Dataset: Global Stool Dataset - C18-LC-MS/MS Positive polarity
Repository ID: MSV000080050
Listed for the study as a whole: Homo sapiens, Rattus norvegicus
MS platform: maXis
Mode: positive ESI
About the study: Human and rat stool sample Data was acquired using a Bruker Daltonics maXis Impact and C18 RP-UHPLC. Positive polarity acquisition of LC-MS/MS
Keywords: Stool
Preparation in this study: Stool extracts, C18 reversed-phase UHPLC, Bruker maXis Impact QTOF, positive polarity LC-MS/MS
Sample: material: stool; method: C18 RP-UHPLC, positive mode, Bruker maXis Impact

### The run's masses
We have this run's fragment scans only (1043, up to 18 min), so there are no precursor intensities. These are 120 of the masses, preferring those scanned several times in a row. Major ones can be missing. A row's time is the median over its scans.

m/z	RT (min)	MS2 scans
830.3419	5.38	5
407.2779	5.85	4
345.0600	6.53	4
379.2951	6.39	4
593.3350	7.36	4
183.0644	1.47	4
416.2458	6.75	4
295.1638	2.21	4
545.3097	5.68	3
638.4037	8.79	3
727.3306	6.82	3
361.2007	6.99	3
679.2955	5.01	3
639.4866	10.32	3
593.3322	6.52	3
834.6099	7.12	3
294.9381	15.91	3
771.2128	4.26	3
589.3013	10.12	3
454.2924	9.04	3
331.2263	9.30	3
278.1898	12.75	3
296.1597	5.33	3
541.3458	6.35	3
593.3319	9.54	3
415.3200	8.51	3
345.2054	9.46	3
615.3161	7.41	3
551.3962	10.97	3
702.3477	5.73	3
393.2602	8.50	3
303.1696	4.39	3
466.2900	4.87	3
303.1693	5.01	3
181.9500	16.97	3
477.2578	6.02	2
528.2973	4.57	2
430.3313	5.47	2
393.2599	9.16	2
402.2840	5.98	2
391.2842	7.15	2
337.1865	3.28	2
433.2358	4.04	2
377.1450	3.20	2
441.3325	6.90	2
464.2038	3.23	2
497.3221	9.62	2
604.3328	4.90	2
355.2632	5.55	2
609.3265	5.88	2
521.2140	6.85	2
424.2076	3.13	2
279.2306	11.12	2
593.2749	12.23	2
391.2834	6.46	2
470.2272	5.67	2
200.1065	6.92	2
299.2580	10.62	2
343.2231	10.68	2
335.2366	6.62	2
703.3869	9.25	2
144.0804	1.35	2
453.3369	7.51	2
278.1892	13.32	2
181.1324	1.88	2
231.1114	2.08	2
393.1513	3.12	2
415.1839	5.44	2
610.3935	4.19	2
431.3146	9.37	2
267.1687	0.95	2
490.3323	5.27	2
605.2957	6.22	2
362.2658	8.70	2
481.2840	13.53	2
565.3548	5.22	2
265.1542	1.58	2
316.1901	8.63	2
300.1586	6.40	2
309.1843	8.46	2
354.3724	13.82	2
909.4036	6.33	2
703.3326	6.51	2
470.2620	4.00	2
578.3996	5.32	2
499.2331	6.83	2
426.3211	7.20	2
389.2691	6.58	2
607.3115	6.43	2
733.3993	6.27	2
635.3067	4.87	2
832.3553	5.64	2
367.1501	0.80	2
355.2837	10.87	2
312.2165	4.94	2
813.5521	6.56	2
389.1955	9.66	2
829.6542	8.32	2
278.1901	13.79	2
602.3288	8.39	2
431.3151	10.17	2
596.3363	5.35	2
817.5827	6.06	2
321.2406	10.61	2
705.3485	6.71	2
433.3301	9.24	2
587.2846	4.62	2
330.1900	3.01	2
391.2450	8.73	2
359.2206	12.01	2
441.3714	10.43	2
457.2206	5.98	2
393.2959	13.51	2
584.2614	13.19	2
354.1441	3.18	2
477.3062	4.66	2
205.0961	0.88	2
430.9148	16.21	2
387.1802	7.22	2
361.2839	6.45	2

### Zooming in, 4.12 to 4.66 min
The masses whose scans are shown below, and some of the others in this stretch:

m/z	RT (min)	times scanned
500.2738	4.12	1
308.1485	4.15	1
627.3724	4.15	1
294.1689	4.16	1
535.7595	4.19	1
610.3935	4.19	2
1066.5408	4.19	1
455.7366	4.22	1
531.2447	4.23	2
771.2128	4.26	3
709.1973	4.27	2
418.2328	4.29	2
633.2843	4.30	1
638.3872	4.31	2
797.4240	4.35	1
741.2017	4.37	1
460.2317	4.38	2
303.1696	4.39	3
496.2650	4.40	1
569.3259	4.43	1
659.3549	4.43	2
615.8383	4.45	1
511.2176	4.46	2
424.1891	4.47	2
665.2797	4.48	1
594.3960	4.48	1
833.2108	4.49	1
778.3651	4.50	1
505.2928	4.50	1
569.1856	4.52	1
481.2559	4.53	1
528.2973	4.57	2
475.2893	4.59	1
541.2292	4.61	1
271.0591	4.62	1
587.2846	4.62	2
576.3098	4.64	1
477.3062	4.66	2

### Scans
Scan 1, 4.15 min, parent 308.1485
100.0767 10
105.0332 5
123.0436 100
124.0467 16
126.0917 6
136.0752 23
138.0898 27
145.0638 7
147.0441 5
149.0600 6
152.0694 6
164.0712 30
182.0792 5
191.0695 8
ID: Best ion formula, uncertain: C16H22NO5+.
Peak assignments: 105.0332 C7H5O+; 123.0436 C7H7O2+; 126.0917 C7H12NO+; 136.0752 C8H10NO+; 138.0898 C8H12NO+; 145.0638 C10H9O+; 147.0441 C9H7O2+; 149.0600 C9H9O2+; 152.0694 C8H10NO2+; 182.0792 C9H12NO3+; 191.0695 C11H11O3+

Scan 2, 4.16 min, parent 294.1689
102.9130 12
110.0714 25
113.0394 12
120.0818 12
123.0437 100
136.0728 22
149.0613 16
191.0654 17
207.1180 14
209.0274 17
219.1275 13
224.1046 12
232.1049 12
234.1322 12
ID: Best ion formula, uncertain: C16H24NO4+.

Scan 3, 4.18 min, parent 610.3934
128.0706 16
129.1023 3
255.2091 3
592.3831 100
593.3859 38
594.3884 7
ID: Best ion formula, uncertain: C33H56NO9+. Class: Steroids and steroid derivatives.
Peak assignments: 128.0706 C6H10NO2+; 592.3831 C33H54NO8+

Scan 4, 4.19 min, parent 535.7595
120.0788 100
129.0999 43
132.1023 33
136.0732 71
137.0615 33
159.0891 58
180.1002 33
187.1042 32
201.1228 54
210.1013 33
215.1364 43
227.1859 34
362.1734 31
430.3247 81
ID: By mass alone: 132.1023 C6H14NO2+.

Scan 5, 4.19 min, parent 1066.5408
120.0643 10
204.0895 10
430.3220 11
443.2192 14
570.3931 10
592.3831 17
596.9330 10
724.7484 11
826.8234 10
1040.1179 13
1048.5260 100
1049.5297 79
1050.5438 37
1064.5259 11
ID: Best ion formula, uncertain: C50H84NO23+.
Peak assignments: 120.0643 C4H10NO3+; 430.3220 C31H42O+•; 443.2192 C29H31O4+; 592.3831 C33H54NO8+; 1048.5260 C50H82NO22+; 1049.5297 C50H83NO22+•

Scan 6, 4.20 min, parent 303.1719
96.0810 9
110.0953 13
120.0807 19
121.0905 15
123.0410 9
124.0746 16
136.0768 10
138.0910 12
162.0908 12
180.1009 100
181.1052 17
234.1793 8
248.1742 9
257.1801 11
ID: Best ion formula, uncertain: C17H23N2O3+. This scan alone may not settle the call.
Peak assignments: 96.0810 C6H10N+; 110.0953 C7H12N+; 120.0807 C8H10N+; 124.0746 C7H10NO+; 138.0910 C8H12NO+; 162.0908 C10H12NO+; 180.1009 C10H14NO2+

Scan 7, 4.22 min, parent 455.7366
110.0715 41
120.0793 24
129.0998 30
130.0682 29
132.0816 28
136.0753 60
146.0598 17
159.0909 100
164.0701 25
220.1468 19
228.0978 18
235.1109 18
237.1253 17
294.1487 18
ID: By mass alone: 159.0909 C10H11N2+.

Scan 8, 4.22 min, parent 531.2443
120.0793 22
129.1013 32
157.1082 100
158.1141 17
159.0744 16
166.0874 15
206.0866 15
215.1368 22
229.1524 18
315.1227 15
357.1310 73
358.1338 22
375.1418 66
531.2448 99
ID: Unassigned.

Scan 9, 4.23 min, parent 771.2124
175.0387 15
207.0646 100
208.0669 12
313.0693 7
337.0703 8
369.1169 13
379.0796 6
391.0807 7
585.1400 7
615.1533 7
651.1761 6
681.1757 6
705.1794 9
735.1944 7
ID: Ion formula C37H39O18+; adduct and structure open.
Peak assignments: 175.0387 C10H7O3+; 207.0646 C11H11O4+; 313.0693 C17H13O6+; 337.0703 C19H13O6+; 369.1169 C17H21O9+; 379.0796 C21H15O7+; 391.0807 C22H15O7+; 585.1400 C25H29O16+; 615.1533 C26H31O17+; 681.1757 C34H33O15+; 705.1794 C36H33O15+

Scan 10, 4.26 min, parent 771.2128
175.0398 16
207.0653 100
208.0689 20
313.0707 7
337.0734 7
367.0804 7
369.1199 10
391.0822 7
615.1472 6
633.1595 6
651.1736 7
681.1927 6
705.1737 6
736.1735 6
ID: Ion formula C37H39O18+; adduct and structure open.
Peak assignments: 207.0653 C11H11O4+; 313.0707 C17H13O6+; 337.0734 C12H17O11+; 367.0804 C20H15O7+; 391.0822 C22H15O7+; 705.1737 C36H33O15+

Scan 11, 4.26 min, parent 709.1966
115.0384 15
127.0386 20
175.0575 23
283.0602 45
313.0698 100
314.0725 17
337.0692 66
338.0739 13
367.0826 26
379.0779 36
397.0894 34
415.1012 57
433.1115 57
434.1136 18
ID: Best ion formula, uncertain: C32H37O18+.
Peak assignments: 115.0384 C5H7O3+; 127.0386 C6H7O3+; 283.0602 C16H11O5+; 313.0698 C17H13O6+; 337.0692 C19H13O6+; 379.0779 C21H15O7+; 397.0894 C21H17O8+; 415.1012 C21H19O9+; 433.1115 C21H21O10+

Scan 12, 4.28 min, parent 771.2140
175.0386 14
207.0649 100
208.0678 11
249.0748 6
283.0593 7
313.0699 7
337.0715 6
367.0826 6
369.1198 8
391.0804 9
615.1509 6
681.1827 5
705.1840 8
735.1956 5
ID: Ion formula C37H39O18+; adduct and structure open.
Peak assignments: 175.0386 C10H7O3+; 207.0649 C11H11O4+; 249.0748 C13H13O5+; 283.0593 C16H11O5+; 313.0699 C17H13O6+; 337.0715 C19H13O6+; 391.0804 C22H15O7+; 615.1509 C26H31O17+; 681.1827 C34H33O15+

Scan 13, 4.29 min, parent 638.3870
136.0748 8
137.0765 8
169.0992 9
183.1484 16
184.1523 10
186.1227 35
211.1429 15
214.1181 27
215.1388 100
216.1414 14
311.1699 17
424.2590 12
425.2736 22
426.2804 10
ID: Likely formula C30H51N7O8 ([M+H]+, ion C30H52N7O8+). Class: Polypeptides.
Peak assignments: 136.0748 C8H10NO+; 169.0992 C13H13+; 183.1484 C10H19N2O+; 186.1227 C8H16N3O2+; 211.1429 C11H19N2O2+; 214.1181 C9H16N3O3+; 215.1388 C10H19N2O3+; 425.2736 C21H37N4O5+

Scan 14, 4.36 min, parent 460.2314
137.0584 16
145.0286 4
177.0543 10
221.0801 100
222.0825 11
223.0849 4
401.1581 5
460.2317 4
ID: Best ion formula, uncertain: C25H34NO7+.
Structure candidates for C25H34NO7 [M]+, most likely first: COc1cc(CC(CO)Oc2ccc(C=CC(=O)OCC[N+](C)(C)C)cc2OC)ccc1O (in silico): 0.11; other: 0.89
Peak assignments: 137.0584 C8H9O2+; 145.0286 C9H5O2+; 177.0543 C10H9O3+; 221.0801 C12H13O4+; 401.1581 C22H25O7+; 460.2317 C25H34NO7+ (precursor)

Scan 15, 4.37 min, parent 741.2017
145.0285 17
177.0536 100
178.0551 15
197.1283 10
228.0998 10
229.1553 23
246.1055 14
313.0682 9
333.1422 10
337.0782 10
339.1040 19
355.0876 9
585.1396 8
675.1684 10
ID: Best ion formula, uncertain: C36H37O17+.
Peak assignments: 145.0285 C9H5O2+; 177.0536 C10H9O3+; 313.0682 C17H13O6+; 339.1040 C16H19O8+; 355.0876 C12H19O12+; 585.1396 C25H29O16+; 675.1684 C35H31O14+

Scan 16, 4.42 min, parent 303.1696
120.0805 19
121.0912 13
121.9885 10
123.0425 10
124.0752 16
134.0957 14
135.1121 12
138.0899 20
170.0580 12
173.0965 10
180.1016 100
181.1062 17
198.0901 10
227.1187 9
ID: Best ion formula, uncertain: C17H23N2O3+.
Peak assignments: 120.0805 C8H10N+; 123.0425 C7H7O2+; 124.0752 C7H10NO+; 134.0957 C9H12N+; 135.1121 C5H15N2O2+; 138.0899 C8H12NO+; 173.0965 C12H13O+; 180.1016 C10H14NO2+; 198.0901 C13H12NO+

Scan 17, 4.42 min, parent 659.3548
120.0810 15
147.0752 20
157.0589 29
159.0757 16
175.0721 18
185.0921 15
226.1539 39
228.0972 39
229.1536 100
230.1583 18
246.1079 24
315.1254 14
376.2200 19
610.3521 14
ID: By mass alone: 147.0752 C5H11N2O3+, 120.0810 C8H10N+.

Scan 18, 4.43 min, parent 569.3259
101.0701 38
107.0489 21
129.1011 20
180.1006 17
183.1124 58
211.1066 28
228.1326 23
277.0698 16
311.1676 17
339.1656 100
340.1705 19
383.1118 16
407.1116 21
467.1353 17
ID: Likely formula C26H44N6O8 ([M+H]+, ion C26H45N6O8+). This scan alone may not settle the call.
Structure candidates for C26H44N6O8 [M+H]+, most likely first: CCC(C)C(NC(=O)C(CCC(N)=O)NC(=O)C(NC(=O)C1CCC(=O)N1)C(C)C)C(=O)NC(C(=O)O)C(C)C (in silico): 0.07; CC(C)CC(NC(=O)C(CCC(N)=O)NC(=O)C(NC(=O)C1CCC(=O)N1)C(C)C)C(=O)NC(C(=O)O)C(C)C (in silico): 0.03; other: 0.90
Peak assignments: 101.0701 C4H9N2O+; 107.0489 C7H7O+; 129.1011 C6H13N2O+; 180.1006 C10H14NO2+; 183.1124 C9H15N2O2+; 211.1066 C10H15N2O3+; 228.1326 C10H18N3O3+; 339.1656 C15H23N4O5+

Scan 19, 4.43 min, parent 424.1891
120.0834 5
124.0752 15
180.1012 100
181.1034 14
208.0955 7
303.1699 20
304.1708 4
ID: Tentative formulas, best first: C20H30N3O5S+, score 0.15.

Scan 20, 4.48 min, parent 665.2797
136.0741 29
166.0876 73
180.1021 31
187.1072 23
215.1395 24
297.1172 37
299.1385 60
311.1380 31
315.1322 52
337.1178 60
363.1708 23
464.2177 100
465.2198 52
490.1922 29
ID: No annotation.

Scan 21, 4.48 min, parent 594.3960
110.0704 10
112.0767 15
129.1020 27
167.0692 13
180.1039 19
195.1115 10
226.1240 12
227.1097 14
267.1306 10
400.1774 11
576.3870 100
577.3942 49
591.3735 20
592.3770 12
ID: Best ion formula, uncertain: C33H56NO8+. Class: Steroids and steroid derivatives. This scan alone may not settle the call.
Peak assignments: 167.0692 C9H11O3+; 576.3870 C33H54NO7+; 577.3942 C33H55NO7+•

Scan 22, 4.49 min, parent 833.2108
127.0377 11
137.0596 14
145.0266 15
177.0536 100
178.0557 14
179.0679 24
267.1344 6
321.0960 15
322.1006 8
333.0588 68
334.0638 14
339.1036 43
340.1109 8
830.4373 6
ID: [M+H]+ of C38H40O21; a weak lead is COc1cc(C=CC(=O)OC2C(OCC3OC(Oc4c(-c5ccc(O)c(O)c5)oc5cc(O)c(OC)c(O)c5c4=O)C(O)C(O)C3O)OC(CO)C(O)C2O)ccc1O or something close to it.
Structure candidates for C38H40O21 [M+H]+, most likely first: COc1cc(C=CC(=O)OC2C(OCC3OC(Oc4c(-c5ccc(O)c(O)c5)oc5cc(O)c(OC)c(O)c5c4=O)C(O)C(O)C3O)OC(CO)C(O)C2O)ccc1O: 0.15; COc1cc(C=CC(=O)OC2C(OC3C(Oc4c(-c5ccc(O)c(O)c5)oc5cc(O)c(OC)c(O)c5c4=O)OC(CO)C(O)C3O)OC(CO)C(O)C2O)ccc1O (in silico): 0.04; other: 0.81
Peak assignments: 127.0377 C6H7O3+; 137.0596 C8H9O2+; 145.0266 C9H5O2+; 177.0536 C10H9O3+; 321.0960 C16H17O7+; 333.0588 C16H13O8+; 339.1036 C16H19O8+

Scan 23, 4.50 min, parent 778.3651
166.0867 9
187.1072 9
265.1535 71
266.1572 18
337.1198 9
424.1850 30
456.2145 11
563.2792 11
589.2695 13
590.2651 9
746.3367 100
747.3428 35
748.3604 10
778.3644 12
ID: Precursor loses CH4O to 746.3367. By mass alone: 166.0867 C9H12NO2+.

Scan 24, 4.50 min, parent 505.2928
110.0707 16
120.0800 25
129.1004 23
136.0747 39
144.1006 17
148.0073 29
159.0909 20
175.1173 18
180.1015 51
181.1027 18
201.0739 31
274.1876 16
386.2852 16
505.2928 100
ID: By mass alone: 159.0909 C10H11N2+, 120.0800 C8H10N+.

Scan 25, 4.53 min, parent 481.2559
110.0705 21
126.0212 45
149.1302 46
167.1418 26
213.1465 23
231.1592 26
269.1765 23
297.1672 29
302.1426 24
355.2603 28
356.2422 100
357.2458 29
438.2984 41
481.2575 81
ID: No annotation.

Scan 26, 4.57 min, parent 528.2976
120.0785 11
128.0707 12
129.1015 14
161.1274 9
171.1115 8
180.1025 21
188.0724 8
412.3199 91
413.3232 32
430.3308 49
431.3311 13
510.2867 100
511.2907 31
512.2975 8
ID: Likely formula C27H45NO7S ([M+H]+, ion C27H46NO7S+). Class: Steroids and steroid derivatives.
Peak assignments: 128.0707 C6H10NO2+; 188.0724 C8H14NO2S+; 412.3199 C24H46NO2S+; 430.3308 C27H44NO3+; 510.2867 C27H44NO6S+

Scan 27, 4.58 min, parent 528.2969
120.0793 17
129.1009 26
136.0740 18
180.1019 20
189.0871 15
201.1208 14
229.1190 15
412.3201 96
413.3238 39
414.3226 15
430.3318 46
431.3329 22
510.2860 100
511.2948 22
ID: Best ion formula, uncertain: C27H46NO7S+.
Peak assignments: 120.0793 C8H10N+; 136.0740 C8H10NO+; 180.1019 C10H14NO2+; 412.3201 C24H46NO2S+; 430.3318 C27H44NO3+; 510.2860 C27H44NO6S+; 511.2948 C27H45NO6S+•

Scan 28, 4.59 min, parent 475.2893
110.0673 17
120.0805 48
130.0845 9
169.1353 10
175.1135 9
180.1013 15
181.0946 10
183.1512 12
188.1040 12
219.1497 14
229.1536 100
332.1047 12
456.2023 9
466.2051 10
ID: Likely formula C25H38N4O5 ([M+H]+, ion C25H39N4O5+). This scan alone may not settle the call.
Structure candidates for C25H38N4O5 [M+H]+, most likely first: CCC(C)C(NC(=O)C1CCCN1C(=O)C(Cc1ccccc1)NC(=O)C(N)C(C)C)C(=O)O (in silico): 0.10; CC(C)CC(NC(=O)C1CCCN1C(=O)C(Cc1ccccc1)NC(=O)C(N)C(C)C)C(=O)O (in silico): 0.04; other: 0.86
Peak assignments: 120.0805 C8H10N+; 180.1013 C10H14NO2+; 219.1497 C13H19N2O+; 229.1536 C11H21N2O3+

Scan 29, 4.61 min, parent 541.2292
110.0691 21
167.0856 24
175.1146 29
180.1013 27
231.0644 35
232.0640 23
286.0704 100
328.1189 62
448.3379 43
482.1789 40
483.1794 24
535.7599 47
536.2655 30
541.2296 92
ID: Unassigned.

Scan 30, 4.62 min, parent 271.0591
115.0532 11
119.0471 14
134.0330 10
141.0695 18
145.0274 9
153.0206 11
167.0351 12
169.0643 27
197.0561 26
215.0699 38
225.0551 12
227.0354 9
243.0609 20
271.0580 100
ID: Ion formula C15H11O5+; adduct and structure open.

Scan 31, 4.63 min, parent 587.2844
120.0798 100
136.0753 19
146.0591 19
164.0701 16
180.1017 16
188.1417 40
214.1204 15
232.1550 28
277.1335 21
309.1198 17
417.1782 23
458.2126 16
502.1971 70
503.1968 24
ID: Likely formula C33H38N4O6 ([M+H]+, ion C33H39N4O6+). Class: Carboxylic acids and derivatives.
Peak assignments: 120.0798 C8H10N+; 136.0753 C8H10NO+; 146.0591 C9H8NO+; 164.0701 C9H10NO2+; 180.1017 C10H14NO2+; 188.1417 C13H18N+; 232.1550 C14H20N2O+•; 277.1335 C18H17N2O+; 417.1782 C25H25N2O4+; 502.1971 C28H28N3O6+

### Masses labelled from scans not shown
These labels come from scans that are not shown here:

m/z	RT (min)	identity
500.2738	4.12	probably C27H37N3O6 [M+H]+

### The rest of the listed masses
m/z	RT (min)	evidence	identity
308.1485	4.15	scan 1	tentatively C16H22NO5+
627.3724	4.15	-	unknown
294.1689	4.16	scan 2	tentatively C16H24NO4+
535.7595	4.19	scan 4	unknown
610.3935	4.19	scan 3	tentatively C33H56NO9+
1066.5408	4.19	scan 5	tentatively C50H84NO23+
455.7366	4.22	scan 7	unknown
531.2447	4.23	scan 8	unknown
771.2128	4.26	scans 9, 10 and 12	C37H39O18+
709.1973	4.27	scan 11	tentatively C32H37O18+
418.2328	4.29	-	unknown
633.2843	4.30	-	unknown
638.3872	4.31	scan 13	probably C30H51N7O8 [M+H]+
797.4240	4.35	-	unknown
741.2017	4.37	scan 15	tentatively C36H37O17+
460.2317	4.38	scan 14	tentatively C25H34NO7+
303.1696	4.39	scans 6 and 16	tentatively C17H23N2O3+
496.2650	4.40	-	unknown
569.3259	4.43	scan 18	probably C26H44N6O8 [M+H]+
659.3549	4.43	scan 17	unknown
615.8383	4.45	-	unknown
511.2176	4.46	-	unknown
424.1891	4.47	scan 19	unknown
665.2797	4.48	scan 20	unknown
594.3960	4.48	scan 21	tentatively C33H56NO8+
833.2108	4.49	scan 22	tentatively COc1cc(C=CC(=O)OC2C(OCC3OC(Oc4c(-c5ccc(O)c(O)c5)oc5cc(O)c(OC)c(O)c5c4=O)C(O)C(O)C3O)OC(CO)C(O)C2O)ccc1O or an isomer, C38H40O21 [M+H]+
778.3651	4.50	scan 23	unknown
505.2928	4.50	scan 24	unknown
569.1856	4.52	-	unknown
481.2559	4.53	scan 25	unknown
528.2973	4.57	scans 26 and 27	probably C27H45NO7S [M+H]+
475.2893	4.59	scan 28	probably C25H38N4O5 [M+H]+
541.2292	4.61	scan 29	unknown
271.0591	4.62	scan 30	probably C15H11O5+
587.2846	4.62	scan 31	probably C33H38N4O6 [M+H]+
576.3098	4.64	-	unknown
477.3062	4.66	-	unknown